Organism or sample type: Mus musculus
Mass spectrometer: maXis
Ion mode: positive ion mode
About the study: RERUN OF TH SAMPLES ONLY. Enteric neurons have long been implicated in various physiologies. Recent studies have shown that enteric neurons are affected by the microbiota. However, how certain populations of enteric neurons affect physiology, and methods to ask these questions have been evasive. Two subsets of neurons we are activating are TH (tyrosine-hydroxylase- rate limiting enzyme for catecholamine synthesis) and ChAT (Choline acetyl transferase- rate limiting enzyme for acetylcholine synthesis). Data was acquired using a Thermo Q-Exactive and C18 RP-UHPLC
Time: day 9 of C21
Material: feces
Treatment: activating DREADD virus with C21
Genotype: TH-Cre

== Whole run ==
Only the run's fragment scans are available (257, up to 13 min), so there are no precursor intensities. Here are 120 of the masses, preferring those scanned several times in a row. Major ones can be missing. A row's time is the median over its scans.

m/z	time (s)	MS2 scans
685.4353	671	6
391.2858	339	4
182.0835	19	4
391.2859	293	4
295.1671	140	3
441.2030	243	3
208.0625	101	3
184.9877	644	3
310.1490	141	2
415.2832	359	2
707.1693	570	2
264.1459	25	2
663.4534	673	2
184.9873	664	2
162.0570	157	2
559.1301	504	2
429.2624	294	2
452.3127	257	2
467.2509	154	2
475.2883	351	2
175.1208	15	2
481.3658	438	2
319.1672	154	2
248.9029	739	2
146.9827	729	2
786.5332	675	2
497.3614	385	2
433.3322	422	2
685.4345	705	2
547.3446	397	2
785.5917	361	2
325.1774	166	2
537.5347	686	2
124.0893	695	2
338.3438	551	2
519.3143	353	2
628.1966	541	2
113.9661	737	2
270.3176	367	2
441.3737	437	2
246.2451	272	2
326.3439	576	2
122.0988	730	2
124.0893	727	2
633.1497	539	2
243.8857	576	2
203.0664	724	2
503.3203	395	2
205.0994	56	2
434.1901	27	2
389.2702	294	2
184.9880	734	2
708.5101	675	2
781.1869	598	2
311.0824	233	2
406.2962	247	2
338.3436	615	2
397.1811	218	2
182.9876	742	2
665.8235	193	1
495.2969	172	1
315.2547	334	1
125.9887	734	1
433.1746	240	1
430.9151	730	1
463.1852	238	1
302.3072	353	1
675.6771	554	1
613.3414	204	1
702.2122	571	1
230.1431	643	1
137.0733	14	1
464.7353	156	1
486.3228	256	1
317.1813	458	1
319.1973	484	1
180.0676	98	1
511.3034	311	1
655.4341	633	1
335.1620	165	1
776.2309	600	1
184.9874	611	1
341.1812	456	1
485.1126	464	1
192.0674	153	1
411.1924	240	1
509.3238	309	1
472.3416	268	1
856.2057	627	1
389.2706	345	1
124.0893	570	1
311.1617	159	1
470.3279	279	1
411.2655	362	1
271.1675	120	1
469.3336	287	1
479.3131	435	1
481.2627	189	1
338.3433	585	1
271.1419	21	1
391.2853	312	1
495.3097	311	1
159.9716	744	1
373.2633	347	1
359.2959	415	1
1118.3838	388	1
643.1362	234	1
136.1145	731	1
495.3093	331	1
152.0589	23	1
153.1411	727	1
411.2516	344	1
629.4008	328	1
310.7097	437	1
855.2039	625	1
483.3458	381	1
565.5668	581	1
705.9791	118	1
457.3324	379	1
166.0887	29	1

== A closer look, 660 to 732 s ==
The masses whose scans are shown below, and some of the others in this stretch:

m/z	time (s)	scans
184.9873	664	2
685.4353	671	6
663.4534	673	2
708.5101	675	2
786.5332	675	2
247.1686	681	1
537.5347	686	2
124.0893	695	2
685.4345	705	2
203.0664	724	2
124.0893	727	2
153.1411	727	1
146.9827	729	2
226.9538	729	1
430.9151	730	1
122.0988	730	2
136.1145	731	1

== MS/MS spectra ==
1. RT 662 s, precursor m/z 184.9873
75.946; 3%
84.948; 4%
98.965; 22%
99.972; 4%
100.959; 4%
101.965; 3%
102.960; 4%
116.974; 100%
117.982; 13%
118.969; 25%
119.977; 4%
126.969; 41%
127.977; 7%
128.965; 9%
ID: Reads as inorganic or metal-containing ion.

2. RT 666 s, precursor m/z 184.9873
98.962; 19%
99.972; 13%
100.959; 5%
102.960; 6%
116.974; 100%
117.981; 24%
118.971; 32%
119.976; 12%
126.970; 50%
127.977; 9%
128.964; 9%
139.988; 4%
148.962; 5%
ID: Reads as inorganic or metal-containing ion.

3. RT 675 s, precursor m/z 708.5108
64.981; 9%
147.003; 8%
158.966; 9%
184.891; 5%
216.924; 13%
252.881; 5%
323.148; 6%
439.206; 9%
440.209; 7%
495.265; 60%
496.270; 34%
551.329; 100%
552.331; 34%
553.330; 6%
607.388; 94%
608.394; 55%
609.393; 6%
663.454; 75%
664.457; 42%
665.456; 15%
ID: Neutral losses: C2H7N to 663.454. Candidate ion formulas, none certain: C40H70NO9+ 0.10. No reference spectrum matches.

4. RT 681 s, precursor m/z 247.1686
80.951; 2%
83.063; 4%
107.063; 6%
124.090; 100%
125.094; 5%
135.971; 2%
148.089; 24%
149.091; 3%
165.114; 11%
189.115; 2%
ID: Ion formula probably C12H19N6+.
Peaks:
m/z 124.090 C6H10N3+ (C6H9N3 lost)
m/z 148.089 C8H10N3+ (C4H9N3 lost)
m/z 165.114 C8H13N4+ (C4H6N2 lost)

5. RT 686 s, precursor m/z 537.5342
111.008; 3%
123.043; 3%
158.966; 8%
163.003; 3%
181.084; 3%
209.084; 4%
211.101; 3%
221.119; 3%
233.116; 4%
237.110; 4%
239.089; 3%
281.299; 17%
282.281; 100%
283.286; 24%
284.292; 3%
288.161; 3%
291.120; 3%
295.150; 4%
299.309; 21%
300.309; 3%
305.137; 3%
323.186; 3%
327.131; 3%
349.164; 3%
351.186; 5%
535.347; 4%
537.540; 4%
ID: [M+H]+ of C34H68N2O2; a weak lead is N-[2-(hexadecanoylamino)ethyl]hexadecanamide, CCCCCCCCCCCCCCCC(=O)NCCNC(=O)CCCCCCCCCCCCCCC or something close to it. Class: Fatty Acyls. A better scan would help confirm this.
Peaks:
m/z 281.299 C18H37N2+
m/z 282.281 C18H36NO+
m/z 299.309 C18H39N2O+
m/z 537.540 precursor

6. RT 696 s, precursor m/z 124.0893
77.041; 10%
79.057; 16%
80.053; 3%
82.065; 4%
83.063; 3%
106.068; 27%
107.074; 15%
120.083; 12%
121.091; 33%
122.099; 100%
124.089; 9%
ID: Formula: undetermined. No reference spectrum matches.

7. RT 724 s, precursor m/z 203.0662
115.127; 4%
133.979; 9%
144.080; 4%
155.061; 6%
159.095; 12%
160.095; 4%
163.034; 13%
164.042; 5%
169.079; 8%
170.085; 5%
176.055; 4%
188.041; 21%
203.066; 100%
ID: Likely formula C11H10N2S ([M+H]+, ion C11H11N2S+). Class: Benzimidazoles.
Possible structures (probability):
1,6-dimethyl-[1,3]thiazolo[3,2-a]benzimidazole, Cc1ccc2c(c1)nc1scc(C)n12 as [M+H]+: 0.27
1,4-dimethyl-[1,3]thiazolo[3,2-a]benzimidazol-4-ium, Cc1csc2n1c1ccccc1[n+]2C as [M]+: 0.15
Cc1ccc2nc3scc(C)n3c2c1 as [M+H]+ (in silico): 0.10
other: 0.48
Peaks:
m/z 155.061 C10H7N2+ (CH4S lost)
m/z 159.095 C10H11N2+ (CS lost)
m/z 163.034 C8H7N2S+ (C3H4 lost)
m/z 169.079 C11H9N2+ (H2S lost)
m/z 176.055 C10H10NS+ (HCN lost)
m/z 203.066 precursor

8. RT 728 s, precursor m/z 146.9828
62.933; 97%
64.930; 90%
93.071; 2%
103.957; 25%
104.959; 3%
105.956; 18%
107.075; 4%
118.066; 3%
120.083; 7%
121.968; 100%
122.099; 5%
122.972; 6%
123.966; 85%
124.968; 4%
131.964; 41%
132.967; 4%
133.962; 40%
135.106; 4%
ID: Reads as inorganic or metal-containing ion.

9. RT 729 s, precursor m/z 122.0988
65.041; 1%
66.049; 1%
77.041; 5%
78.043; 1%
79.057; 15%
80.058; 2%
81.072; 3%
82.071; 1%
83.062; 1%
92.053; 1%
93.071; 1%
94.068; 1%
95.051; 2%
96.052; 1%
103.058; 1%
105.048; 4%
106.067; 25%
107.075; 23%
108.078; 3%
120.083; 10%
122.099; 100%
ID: Neutral losses: C2H7N to 77.041. Small ions: 106.067 C7H8N+. Formula: undetermined. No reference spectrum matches.

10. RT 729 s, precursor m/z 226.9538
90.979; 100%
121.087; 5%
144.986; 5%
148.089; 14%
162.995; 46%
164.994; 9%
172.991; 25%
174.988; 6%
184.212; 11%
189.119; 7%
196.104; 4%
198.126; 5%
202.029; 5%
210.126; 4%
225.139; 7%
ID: Reads as salt cluster ion.

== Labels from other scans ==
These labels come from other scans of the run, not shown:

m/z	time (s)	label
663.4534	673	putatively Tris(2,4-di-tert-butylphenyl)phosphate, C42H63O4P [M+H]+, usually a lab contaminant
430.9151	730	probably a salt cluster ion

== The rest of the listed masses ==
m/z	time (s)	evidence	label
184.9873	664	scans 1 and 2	probably an inorganic or metal-containing ion
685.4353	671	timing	probably [M+Na]+ of the molecule that gives 663.4534 (putatively Tris(2,4-di-tert-butylphenyl)phosphate), usually a lab contaminant
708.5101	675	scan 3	unlabelled
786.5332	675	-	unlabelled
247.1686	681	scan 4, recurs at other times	tentatively C12H19N6+ (perhaps background, or a peak's tail)
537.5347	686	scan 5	tentatively N-[2-(hexadecanoylamino)ethyl]hexadecanamide or an isomer, C34H68N2O2 [M+H]+, usually a lab contaminant
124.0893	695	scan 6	unlabelled
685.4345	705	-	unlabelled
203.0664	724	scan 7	probably C11H10N2S [M+H]+
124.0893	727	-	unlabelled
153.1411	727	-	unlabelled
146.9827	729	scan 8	probably an inorganic or metal-containing ion
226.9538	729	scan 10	probably a salt cluster ion
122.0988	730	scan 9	unlabelled
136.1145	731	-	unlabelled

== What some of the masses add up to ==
- At 673 s, 2 masses probably come from one molecule, putatively Tris(2,4-di-tert-butylphenyl)phosphate (C42H63O4P), usually a lab contaminant: 663.4534 [M+H]+ and 685.4353 [M+Na]+.